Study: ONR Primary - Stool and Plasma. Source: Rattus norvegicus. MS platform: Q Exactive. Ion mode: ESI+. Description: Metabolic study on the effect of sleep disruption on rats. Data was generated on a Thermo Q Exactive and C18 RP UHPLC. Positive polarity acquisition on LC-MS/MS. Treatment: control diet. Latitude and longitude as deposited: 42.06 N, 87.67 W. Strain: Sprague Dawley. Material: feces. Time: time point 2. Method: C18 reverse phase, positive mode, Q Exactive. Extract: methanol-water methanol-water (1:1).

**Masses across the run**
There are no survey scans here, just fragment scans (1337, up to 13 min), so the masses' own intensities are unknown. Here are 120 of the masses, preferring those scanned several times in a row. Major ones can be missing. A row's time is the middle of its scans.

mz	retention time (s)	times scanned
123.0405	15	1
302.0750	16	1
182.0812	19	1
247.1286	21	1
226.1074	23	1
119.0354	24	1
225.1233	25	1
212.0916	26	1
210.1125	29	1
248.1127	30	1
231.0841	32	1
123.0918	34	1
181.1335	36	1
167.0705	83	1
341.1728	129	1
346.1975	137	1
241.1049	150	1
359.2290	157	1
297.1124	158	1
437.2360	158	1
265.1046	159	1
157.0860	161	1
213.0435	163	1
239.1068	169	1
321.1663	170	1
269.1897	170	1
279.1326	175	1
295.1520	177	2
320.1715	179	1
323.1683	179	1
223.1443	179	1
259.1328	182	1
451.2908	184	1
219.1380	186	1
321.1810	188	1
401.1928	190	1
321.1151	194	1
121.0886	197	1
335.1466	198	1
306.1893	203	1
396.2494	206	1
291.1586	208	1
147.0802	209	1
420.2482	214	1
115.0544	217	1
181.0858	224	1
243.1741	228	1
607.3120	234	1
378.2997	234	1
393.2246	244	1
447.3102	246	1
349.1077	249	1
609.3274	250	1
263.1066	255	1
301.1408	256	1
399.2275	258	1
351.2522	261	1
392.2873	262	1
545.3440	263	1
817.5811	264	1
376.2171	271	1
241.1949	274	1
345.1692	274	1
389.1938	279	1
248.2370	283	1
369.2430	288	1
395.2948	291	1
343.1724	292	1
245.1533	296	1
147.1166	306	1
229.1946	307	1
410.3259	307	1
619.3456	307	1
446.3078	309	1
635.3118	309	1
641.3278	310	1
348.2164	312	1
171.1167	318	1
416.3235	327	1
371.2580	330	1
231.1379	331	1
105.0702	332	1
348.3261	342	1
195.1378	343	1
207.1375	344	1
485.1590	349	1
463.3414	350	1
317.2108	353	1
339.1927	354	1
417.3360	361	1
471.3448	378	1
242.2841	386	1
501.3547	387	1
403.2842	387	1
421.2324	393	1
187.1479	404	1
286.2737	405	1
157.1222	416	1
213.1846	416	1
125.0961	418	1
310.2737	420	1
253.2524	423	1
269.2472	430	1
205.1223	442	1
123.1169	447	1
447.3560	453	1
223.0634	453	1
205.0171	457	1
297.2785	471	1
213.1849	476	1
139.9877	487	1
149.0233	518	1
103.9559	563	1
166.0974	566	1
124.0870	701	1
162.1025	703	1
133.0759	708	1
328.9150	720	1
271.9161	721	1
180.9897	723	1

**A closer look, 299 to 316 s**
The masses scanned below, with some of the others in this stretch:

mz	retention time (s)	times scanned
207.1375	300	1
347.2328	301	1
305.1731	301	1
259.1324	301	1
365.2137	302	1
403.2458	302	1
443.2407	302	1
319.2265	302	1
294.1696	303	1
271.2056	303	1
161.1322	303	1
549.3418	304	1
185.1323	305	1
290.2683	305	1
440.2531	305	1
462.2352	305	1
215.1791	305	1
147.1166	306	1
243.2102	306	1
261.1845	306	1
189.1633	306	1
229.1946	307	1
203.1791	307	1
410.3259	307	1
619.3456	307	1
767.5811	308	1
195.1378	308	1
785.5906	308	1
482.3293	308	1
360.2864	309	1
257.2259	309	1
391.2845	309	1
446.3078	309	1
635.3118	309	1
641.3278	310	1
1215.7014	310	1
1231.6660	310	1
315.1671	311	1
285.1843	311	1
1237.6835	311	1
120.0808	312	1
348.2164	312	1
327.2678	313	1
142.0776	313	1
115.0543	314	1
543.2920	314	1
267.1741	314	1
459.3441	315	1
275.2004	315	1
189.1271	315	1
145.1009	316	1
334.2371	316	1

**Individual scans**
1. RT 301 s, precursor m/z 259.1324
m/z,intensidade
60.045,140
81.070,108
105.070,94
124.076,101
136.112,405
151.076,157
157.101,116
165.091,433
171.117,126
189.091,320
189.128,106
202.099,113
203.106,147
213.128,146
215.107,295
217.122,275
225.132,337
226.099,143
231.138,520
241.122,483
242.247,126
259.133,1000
Composition C16H19O3+; not identified further.
Peaks:
- 81.070 C6H9+
- 105.070 C8H9+
- 151.076 C9H11O2+
- 157.101 C12H13+
- 165.091 C10H13O2+ (C6H6O lost)
- 171.117 C13H15+ (C3H4O3 lost)
- 189.091 C12H13O2+ (C4H6O lost)
- 189.128 C13H17O+ (C3H2O2 lost)
- 202.099 C13H14O2+•
- 203.106 C13H15O2+ (C3H4O lost)
- 213.128 C15H17O+ (CH2O2 lost)
- 215.107 C14H15O2+ (C2H4O lost)
- 217.122 C14H17O2+ (C2H2O lost)
- 226.099 C15H14O2+•
- 231.138 C15H19O2+ (CO lost)
- 241.122 C16H17O2+ (H2O lost)
- 259.133 C16H19O3+ (precursor)

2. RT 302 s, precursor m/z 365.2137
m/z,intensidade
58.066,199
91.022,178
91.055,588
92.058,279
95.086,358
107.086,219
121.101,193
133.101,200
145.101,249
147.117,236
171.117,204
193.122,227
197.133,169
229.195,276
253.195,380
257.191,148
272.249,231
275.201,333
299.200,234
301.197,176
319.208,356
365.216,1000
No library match. No formula scored well. Mass differences fit CH2O2 to 319.208. Low-mass fragments fit 171.117 C13H15+, 147.117 C11H15+, 145.101 C11H13+, 133.101 C10H13+, 121.101 C9H13+, 107.086 C8H11+, 95.086 C7H11+, 91.055 C7H7+. Possible markers: 91.055 (benzyl or tropylium).

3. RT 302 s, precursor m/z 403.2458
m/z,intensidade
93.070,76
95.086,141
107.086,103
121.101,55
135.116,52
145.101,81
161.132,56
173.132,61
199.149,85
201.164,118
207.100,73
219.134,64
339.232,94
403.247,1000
Best ion formula, uncertain: C22H36NaO5+. This ion alone may not settle the call.
Peaks:
- 93.070 C7H9+
- 95.086 C7H11+
- 107.086 C8H11+
- 121.101 C9H13+
- 135.116 C10H15+
- 145.101 C11H13+
- 161.132 C12H17+
- 173.132 C13H17+
- 199.149 C15H19+
- 201.164 C15H21+
- 207.100 C10H16NaO3+
- 403.247 C22H36NaO5+ (precursor)

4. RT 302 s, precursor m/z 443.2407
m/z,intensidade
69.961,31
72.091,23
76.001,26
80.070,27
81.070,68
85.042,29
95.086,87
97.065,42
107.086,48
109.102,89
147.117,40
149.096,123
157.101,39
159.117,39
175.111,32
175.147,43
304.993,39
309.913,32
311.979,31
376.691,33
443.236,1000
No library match. No formula scored well. Low-mass fragments fit 159.117 C12H15+, 149.096 C10H13O+, 147.117 C11H15+, 109.102 C8H13+, 107.086 C8H11+, 97.065 C6H9O+, 95.086 C7H11+, 81.070 C6H9+.

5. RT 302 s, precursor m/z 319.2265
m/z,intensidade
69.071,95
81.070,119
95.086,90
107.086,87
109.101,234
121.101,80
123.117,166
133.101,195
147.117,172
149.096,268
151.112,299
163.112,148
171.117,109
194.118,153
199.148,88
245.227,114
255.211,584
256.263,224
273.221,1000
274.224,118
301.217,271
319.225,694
Level 3: related to the [M+H-H2O]+ ion of 7-hydroxy-1,4a-dimethyl-9-oxo-7-propan-2-yl-2,3,4,4b,5,6,10,10a-octahydrophenanthrene-1-carboxylic acid, CC(C)C1(O)C=C2C(=O)CC3C(C)(C(=O)O)CCCC3(C)C2CC1, with +H2 (+2.0157 Da). Ion formula C20H31O3+. Treat the relationship as a lead only.
Peaks:
- 81.070 C6H9+
- 95.086 C7H11+
- 107.086 C8H11+
- 109.101 C8H13+
- 121.101 C9H13+
- 123.117 C9H15+
- 133.101 C10H13+
- 147.117 C11H15+
- 149.096 C10H13O+
- 151.112 C10H15O+
- 163.112 C11H15O+
- 199.148 C15H19+
- 245.227 C18H29+ (C2H2O3 lost)
- 255.211 C19H27+ (CH2O2 + H2O lost)
- 273.221 C19H29O+ (CH2O2 lost)
- 301.217 C20H29O2+ (H2O lost)
- 319.225 C20H31O3+ (precursor)

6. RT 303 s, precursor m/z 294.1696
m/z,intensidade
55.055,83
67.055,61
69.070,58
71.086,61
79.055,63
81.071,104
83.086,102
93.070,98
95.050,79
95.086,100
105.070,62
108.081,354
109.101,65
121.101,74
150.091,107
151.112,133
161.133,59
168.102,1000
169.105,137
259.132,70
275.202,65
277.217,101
Composition C16H24NO4+; not identified further.
Peaks:
- 55.055 C4H7+
- 67.055 C5H7+
- 69.070 C5H9+
- 71.086 C5H11+
- 79.055 C6H7+
- 81.071 C6H9+
- 83.086 C6H11+
- 93.070 C7H9+
- 95.050 C6H7O+
- 95.086 C7H11+
- 105.070 C8H9+
- 109.101 C8H13+
- 121.101 C9H13+
- 150.091 C9H12NO+
- 151.112 C10H15O+
- 161.133 C12H17+
- 168.102 C9H14NO2+
- 259.132 C16H19O3+ (H2O + NH3 lost)

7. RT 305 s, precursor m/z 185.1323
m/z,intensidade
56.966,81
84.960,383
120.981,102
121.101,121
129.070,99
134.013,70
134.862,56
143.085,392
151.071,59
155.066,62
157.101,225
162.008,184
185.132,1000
Best ion formula, uncertain: C14H17+.

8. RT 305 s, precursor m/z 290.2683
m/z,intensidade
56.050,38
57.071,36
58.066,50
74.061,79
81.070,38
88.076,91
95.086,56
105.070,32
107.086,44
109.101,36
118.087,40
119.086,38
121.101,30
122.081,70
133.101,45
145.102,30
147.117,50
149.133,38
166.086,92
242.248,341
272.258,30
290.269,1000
Best ion formula, uncertain: C16H36NO3+.
Candidates for C16H32O3 [M+NH4]+, with the chance of each:
- 16-hydroxypalmitic acid, O=C(O)CCCCCCCCCCCCCCCO 10%
- something else 90%
Peaks:
- 56.050 C3H6N+
- 57.071 C4H9+
- 58.066 C3H8N+
- 74.061 C3H8NO+
- 81.070 C6H9+
- 88.076 C4H10NO+
- 95.086 C7H11+
- 105.070 C8H9+
- 107.086 C8H11+
- 109.101 C8H13+
- 118.087 C5H12NO2+
- 119.086 C9H11+
- 121.101 C9H13+
- 122.081 C4H12NO3+
- 133.101 C10H13+
- 147.117 C11H15+
- 149.133 C11H17+
- 242.248 C15H32NO+ (CH4O2 lost)
- 272.258 C16H34NO2+ (H2O lost)
- 290.269 C16H36NO3+ (precursor)

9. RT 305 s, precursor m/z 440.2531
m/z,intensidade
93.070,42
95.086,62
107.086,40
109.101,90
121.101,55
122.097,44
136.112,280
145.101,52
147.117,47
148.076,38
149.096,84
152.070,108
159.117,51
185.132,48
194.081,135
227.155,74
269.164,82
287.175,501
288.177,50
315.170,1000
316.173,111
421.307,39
Best ion formula, uncertain: C25H34N3O4+. This ion alone may not settle the call.
Peaks:
- 93.070 C7H9+
- 95.086 C7H11+
- 109.101 C8H13+
- 121.101 C9H13+
- 122.097 C8H12N+
- 136.112 C9H14N+
- 145.101 C11H13+
- 147.117 C11H15+
- 149.096 C10H13O+
- 152.070 C8H10NO2+
- 159.117 C12H15+
- 185.132 C14H17+
- 194.081 C10H12NO3+
- 227.155 C15H19N2+
- 269.164 C17H21N2O+
- 287.175 C17H23N2O2+
- 315.170 C18H23N2O3+

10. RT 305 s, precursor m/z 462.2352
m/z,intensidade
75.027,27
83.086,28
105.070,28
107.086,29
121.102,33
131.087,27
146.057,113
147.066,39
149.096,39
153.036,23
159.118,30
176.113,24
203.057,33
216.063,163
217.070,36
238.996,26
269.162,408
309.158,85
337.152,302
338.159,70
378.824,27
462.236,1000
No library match. No formula scored well. Low-mass fragments fit 149.096 C10H13O+, 147.066 C6H11O4+, 121.102 C9H13+, 107.086 C8H11+, 105.070 C8H9+, 83.086 C6H11+.

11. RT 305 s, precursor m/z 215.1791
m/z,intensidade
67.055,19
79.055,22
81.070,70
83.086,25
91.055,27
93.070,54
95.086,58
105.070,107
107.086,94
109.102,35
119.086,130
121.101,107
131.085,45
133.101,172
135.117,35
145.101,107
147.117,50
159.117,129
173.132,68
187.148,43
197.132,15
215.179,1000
Composition C16H23+; not identified further. May be an in-source fragment.
Peaks:
- 67.055 C5H7+
- 79.055 C6H7+
- 81.070 C6H9+
- 83.086 C6H11+
- 91.055 C7H7+
- 93.070 C7H9+
- 95.086 C7H11+
- 105.070 C8H9+
- 107.086 C8H11+
- 109.102 C8H13+
- 119.086 C9H11+ (C7H12 lost)
- 121.101 C9H13+ (C7H10 lost)
- 131.085 C10H11+ (C6H12 lost)
- 133.101 C10H13+ (C6H10 lost)
- 135.117 C10H15+ (C6H8 lost)
- 145.101 C11H13+ (C5H10 lost)
- 147.117 C11H15+ (C5H8 lost)
- 159.117 C12H15+ (C4H8 lost)
- 173.132 C13H17+ (C3H6 lost)
- 187.148 C14H19+ (C2H4 lost)
- 215.179 C16H23+ (precursor)

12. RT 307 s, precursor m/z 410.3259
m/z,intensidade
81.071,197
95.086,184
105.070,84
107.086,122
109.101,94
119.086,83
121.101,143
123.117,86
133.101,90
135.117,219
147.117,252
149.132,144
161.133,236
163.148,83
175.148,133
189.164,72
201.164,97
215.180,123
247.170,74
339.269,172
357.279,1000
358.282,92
[M+NH4]+ of C24H40O4; probably Deoxycholic acid, CC(CCC(=O)O)C1CCC2C3CCC4CC(O)CCC4(C)C3CC(O)C12C or a near isomer. Likely class: Steroids and steroid derivatives.
Candidates for C24H40O4 [M+NH4]+, with the chance of each:
- Deoxycholic acid, CC(CCC(=O)O)C1CCC2C3CCC4CC(O)CCC4(C)C3CC(O)C12C 25%
- Hyodeoxycholic acid, CC(CCC(=O)O)C1CCC2C3CC(O)C4CC(O)CCC4(C)C3CCC12C 8%
- ChenoDeoxyCholic acid, CC(CCC(=O)O)C1CCC2C3C(O)CC4CC(O)CCC4(C)C3CCC12C 8%
- CC(CCC(=O)O)C1CCC2C3CCC4CC(O)CCC4(C)C3C(O)CC12C 4%
- 11beta,12beta-Dihydroxy-5beta-cholan-24-oic Acid, CC(CCC(=O)O)C1CCC2C3CCC4CCCCC4(C)C3C(O)C(O)C12C 4%
- something else 51%
Peaks:
- 81.071 C6H9+
- 95.086 C7H11+
- 105.070 C8H9+
- 107.086 C8H11+
- 109.101 C8H13+
- 119.086 C9H11+
- 121.101 C9H13+
- 123.117 C9H15+
- 133.101 C10H13+
- 135.117 C10H15+
- 147.117 C11H15+
- 149.132 C11H17+
- 161.133 C12H17+
- 163.148 C12H19+
- 175.148 C13H19+
- 189.164 C14H21+
- 201.164 C15H21+
- 215.180 C16H23+
- 339.269 C24H35O+
- 357.279 C24H37O2+ (2 H2O + NH3 lost)

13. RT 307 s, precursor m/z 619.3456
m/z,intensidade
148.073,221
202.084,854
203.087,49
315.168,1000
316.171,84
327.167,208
[M+Na]+ of C33H48N4O6, probably Stercobilinogen, CCC1C(=O)NC(Cc2[nH]c(Cc3[nH]c(CC4NC(=O)C(C)C4CC)c(C)c3CCC(=O)O)c(CCC(=O)O)c2C)C1C.
Candidates for C33H48N4O6 [M+Na]+, with the chance of each:
- Stercobilinogen, CCC1C(=O)NC(Cc2[nH]c(Cc3[nH]c(CC4NC(=O)C(C)C4CC)c(C)c3CCC(=O)O)c(CCC(=O)O)c2C)C1C 77%
- something else 23%
Peaks:
- 148.073 C7H11NNaO+
- 202.084 C10H13NNaO2+

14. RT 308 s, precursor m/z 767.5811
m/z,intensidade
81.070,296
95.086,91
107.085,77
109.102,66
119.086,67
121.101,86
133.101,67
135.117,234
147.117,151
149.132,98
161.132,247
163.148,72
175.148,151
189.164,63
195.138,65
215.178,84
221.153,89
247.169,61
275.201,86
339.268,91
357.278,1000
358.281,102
Tentatively CC(CCC(=O)OC1CCC2(C)C(CCC3C2CC(O)C2(C)C(C(C)CCC(=O)O)CCC32)C1)C1CCC2C3CCC4CC(O)CCC4(C)C3CC(O)C12C or a related isomer (C48H78O7, [M+H]+). Likely class: Steroids and steroid derivatives.
Peaks:
- 81.070 C6H9+
- 95.086 C7H11+
- 107.085 C8H11+
- 109.102 C8H13+
- 119.086 C9H11+
- 121.101 C9H13+
- 133.101 C10H13+
- 135.117 C10H15+
- 147.117 C11H15+
- 149.132 C11H17+
- 161.132 C12H17+
- 163.148 C12H19+
- 175.148 C13H19+
- 189.164 C14H21+
- 195.138 C12H19O2+
- 247.169 C16H23O2+
- 275.201 C18H27O2+
- 339.268 C24H35O+
- 357.278 C24H37O2+

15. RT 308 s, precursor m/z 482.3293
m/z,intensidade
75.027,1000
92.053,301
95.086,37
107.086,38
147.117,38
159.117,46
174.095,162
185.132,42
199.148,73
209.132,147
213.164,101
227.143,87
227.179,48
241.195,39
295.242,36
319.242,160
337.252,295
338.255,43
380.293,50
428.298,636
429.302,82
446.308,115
Tentatively CSCCNC(=O)CCC(C)C1CCC2C3C(O)CC4CC(O)CCC4(C)C3CC(O)C12C or a related isomer (C27H47NO4S, [M+H]+). Likely class: Steroids and steroid derivatives.
Candidates for C27H47NO4S [M+H]+, with the chance of each:
- CSCCNC(=O)CCC(C)C1CCC2C3C(O)CC4CC(O)CCC4(C)C3CC(O)C12C 27%
- CSCCNC(=O)CCC(C)C1CCC2C3C(O)C(O)C4CC(O)CCC4(C)C3CCC12C 14%
- CSCCNC(=O)CCC(C)C1C(O)CC2C3C(O)CC4CC(O)CCC4(C)C3CCC21C (in silico) 3%
- something else 56%
Peaks:
- 75.027 C3H7S+
- 92.053 C3H10NS+
- 159.117 C12H15+
- 174.095 C8H16NOS+
- 185.132 C14H17+
- 199.148 C15H19+
- 209.132 C16H17+
- 213.164 C16H21+
- 227.143 C16H19O+
- 227.179 C17H23+
- 319.242 C24H31+
- 337.252 C24H33O+
- 428.298 C27H42NOS+ (3 H2O lost)
- 446.308 C27H44NO2S+ (2 H2O lost)

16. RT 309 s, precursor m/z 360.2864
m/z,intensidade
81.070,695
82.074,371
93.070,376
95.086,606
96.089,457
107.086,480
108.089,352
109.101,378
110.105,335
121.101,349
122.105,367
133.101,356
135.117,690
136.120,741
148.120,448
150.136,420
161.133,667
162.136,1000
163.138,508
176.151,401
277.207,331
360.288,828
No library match. No formula scored well. Low-mass fragments fit 135.117 C10H15+, 133.101 C10H13+, 121.101 C9H13+, 109.101 C8H13+, 107.086 C8H11+, 95.086 C7H11+, 93.070 C7H9+, 81.070 C6H9+.

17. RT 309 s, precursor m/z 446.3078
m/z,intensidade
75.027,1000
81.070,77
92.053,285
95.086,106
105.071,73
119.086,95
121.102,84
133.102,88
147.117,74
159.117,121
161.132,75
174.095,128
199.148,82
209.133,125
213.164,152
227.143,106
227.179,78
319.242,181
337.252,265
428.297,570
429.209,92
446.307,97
Comes out with scan 15, and the two masses fit one molecule, C27H47NO4S, as [M+H]+ there and [M+H-2H2O]+ here. [M+H-2H2O]+ of C27H47NO4S; best candidate, uncertain: CSCCNC(=O)CCC(C)C1CCC2C3C(O)CC4CC(O)CCC4(C)C3CC(O)C12C.
Candidates for C27H47NO4S [M+H-2H2O]+, with the chance of each:
- CSCCNC(=O)CCC(C)C1CCC2C3C(O)CC4CC(O)CCC4(C)C3CC(O)C12C 66%
- something else 34%
Peaks:
- 75.027 C3H7S+
- 81.070 C6H9+
- 92.053 C3H10NS+
- 95.086 C7H11+
- 105.071 C8H9+
- 119.086 C9H11+
- 121.102 C9H13+
- 133.102 C10H13+
- 147.117 C11H15+
- 159.117 C12H15+
- 161.132 C12H17+
- 174.095 C8H16NOS+
- 199.148 C15H19+
- 209.133 C16H17+
- 213.164 C16H21+
- 227.143 C16H19O+
- 227.179 C17H23+
- 319.242 C24H31+
- 337.252 C24H33O+
- 446.307 C27H44NO2S+ (precursor)

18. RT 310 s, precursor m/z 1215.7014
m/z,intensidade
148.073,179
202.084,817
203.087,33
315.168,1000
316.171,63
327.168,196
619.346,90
Appears at about the same time as scan 13, and together they fit one molecule, C33H48N4O6, as [M+Na]+ there and [2M+Na]+ here. That would make the ion C66H96N8NaO12+.
Peaks:
- 148.073 C7H11NNaO+

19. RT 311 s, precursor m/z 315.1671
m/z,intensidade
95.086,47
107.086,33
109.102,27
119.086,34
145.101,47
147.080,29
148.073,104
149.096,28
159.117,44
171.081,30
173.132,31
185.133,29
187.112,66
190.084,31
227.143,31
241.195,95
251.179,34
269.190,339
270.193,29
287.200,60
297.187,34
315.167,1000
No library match. No formula scored well. Low-mass fragments fit 159.117 C12H15+, 149.096 C10H13O+, 145.101 C11H13+, 119.086 C9H11+, 109.102 C8H13+, 107.086 C8H11+, 95.086 C7H11+.

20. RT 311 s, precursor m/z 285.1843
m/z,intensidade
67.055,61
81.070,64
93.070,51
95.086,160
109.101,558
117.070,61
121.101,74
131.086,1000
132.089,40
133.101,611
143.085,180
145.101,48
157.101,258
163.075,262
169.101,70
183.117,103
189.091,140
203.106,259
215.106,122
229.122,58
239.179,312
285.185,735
Composition C19H25O2+; not identified further.
Peaks:
- 67.055 C5H7+
- 81.070 C6H9+
- 93.070 C7H9+
- 95.086 C7H11+
- 109.101 C8H13+
- 117.070 C9H9+
- 121.101 C9H13+
- 131.086 C10H11+
- 133.101 C10H13+
- 143.085 C11H11+
- 145.101 C11H13+
- 157.101 C12H13+
- 163.075 C10H11O2+
- 169.101 C13H13+
- 183.117 C14H15+
- 189.091 C12H13O2+ (C7H12 lost)
- 203.106 C13H15O2+ (C6H10 lost)
- 215.106 C14H15O2+ (C5H10 lost)
- 229.122 C15H17O2+ (C4H8 lost)
- 239.179 C18H23+ (CH2O2 lost)
- 285.185 C19H25O2+ (precursor)

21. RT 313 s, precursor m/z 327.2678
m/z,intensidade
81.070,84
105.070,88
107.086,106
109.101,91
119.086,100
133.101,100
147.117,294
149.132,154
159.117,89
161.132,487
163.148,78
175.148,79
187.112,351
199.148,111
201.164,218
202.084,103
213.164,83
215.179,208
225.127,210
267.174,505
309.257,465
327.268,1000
Composition C23H35O+; not identified further.
Candidates, with the chance of each:
- C#CC(C)C1CCC2C3CC=C4CC(O)CCC4(C)C3CCC12C as [M+H]+ 10%
- C=C1C=CCC23CCC4C(CCC5CC(O)CCC54C)C2CCC13 as [M+H]+ 9%
- C=C=CC(O)C1CCC2C3CCC4CC(O)CCC4(C)C3CCC12C as [M+H-H2O]+ 3%
- something else 78%
Peaks:
- 81.070 C6H9+
- 105.070 C8H9+
- 107.086 C8H11+
- 109.101 C8H13+
- 119.086 C9H11+
- 133.101 C10H13+
- 147.117 C11H15+
- 149.132 C11H17+
- 159.117 C12H15+
- 161.132 C12H17+
- 163.148 C12H19+
- 175.148 C13H19+
- 187.112 C13H15O+
- 199.148 C15H19+
- 201.164 C15H21+
- 213.164 C16H21+
- 215.179 C16H23+
- 309.257 C23H33+ (H2O lost)
- 327.268 C23H35O+ (precursor)

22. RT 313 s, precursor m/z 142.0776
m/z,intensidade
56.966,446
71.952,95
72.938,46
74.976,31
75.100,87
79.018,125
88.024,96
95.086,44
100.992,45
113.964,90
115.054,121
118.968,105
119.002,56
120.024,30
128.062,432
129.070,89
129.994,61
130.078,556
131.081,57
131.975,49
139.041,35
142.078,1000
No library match. No formula scored well. Low-mass fragments fit 129.070 C10H9+, 115.054 C9H7+.

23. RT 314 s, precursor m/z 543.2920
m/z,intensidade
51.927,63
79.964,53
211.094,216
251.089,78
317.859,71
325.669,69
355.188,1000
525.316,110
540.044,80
Best ion formula, uncertain: C29H44NaO8+.
Peaks:
- 211.094 C9H16NaO4+
- 251.089 C11H16NaO5+
- 355.188 C20H28NaO4+

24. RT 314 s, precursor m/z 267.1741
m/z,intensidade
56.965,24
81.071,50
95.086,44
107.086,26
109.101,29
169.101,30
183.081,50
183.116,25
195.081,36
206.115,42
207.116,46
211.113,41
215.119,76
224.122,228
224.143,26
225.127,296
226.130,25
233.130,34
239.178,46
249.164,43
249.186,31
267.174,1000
Best ion formula, uncertain: C19H23O+. The call may need more than this one scan.
Peaks:
- 81.071 C6H9+
- 95.086 C7H11+
- 107.086 C8H11+
- 109.101 C8H13+
- 169.101 C13H13+ (C6H10O lost)
- 183.081 C13H11O+ (C6H12 lost)
- 183.116 C14H15+ (C5H8O lost)
- 195.081 C14H11O+ (C5H12 lost)
- 207.116 C16H15+ (C3H8O lost)
- 211.113 C15H15O+ (C4H8 lost)
- 225.127 C16H17O+ (C3H6 lost)
- 249.164 C19H21+ (H2O lost)
- 267.174 C19H23O+ (precursor)

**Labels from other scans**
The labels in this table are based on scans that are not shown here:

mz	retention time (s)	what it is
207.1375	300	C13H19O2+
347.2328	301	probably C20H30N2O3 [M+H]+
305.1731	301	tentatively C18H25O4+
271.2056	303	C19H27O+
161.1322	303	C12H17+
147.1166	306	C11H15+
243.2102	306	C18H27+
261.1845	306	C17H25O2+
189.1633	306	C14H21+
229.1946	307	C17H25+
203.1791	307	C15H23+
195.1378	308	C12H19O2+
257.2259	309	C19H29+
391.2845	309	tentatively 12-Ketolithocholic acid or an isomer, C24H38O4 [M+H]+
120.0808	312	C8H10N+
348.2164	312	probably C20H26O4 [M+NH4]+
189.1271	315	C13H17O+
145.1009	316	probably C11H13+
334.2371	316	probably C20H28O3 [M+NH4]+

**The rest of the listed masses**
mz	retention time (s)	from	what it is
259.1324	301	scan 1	C16H19O3+
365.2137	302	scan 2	unknown
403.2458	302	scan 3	tentatively C22H36NaO5+
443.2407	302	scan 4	unknown
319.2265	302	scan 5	C20H31O3+
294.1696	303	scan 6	C16H24NO4+
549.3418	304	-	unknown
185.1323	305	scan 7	tentatively C14H17+
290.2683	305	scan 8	tentatively C16H36NO3+
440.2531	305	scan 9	tentatively C25H34N3O4+
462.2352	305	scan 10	unknown
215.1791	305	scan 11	C16H23+
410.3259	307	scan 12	likely Deoxycholic acid or an isomer, C24H40O4 [M+NH4]+
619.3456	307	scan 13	likely Stercobilinogen, C33H48N4O6 [M+Na]+
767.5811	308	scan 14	tentatively CC(CCC(=O)OC1CCC2(C)C(CCC3C2CC(O)C2(C)C(C(C)CCC(=O)O)CCC32)C1)C1CCC2C3CCC4CC(O)CCC4(C)C3CC(O)C12C or an isomer, C48H78O7 [M+H]+
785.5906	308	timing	probably [2M+H]+ of the molecule that gives 410.3259 (likely Deoxycholic acid or an isomer)
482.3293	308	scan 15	tentatively CSCCNC(=O)CCC(C)C1CCC2C3C(O)CC4CC(O)CCC4(C)C3CC(O)C12C or an isomer, C27H47NO4S [M+H]+
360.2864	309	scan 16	unknown
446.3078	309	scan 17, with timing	probably [M+H-2H2O]+ of the molecule that gives 482.3293 (C27H47NO4S)
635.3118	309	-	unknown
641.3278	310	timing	probably [M+2Na-H]+ of the molecule that gives 619.3456 (likely Stercobilinogen)
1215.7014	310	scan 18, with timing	probably [2M+Na]+ of the molecule that gives 619.3456 (likely Stercobilinogen)
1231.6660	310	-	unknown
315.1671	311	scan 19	unknown
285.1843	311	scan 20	C19H25O2+
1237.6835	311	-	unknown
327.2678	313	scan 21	C23H35O+
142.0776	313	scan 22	unknown
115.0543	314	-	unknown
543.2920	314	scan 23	tentatively C29H44NaO8+
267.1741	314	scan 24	tentatively C19H23O+
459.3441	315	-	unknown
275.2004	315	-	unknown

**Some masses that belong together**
- At 307 s, 2 masses probably come from one molecule, likely Deoxycholic acid or an isomer (C24H40O4): 410.3259 [M+NH4]+ and 785.5906 [2M+H]+.
- At 307 s, 3 masses probably come from one molecule, likely Stercobilinogen (C33H48N4O6): 619.3456 [M+Na]+, 641.3278 [M+2Na-H]+ and 1215.7014 [2M+Na]+.
- At 308 s, 2 masses probably come from one molecule, tentatively CSCCNC(=O)CCC(C)C1CCC2C3C(O)CC4CC(O)CCC4(C)C3CC(O)C12C or an isomer (C27H47NO4S): 482.3293 [M+H]+ and 446.3078 [M+H-2H2O]+.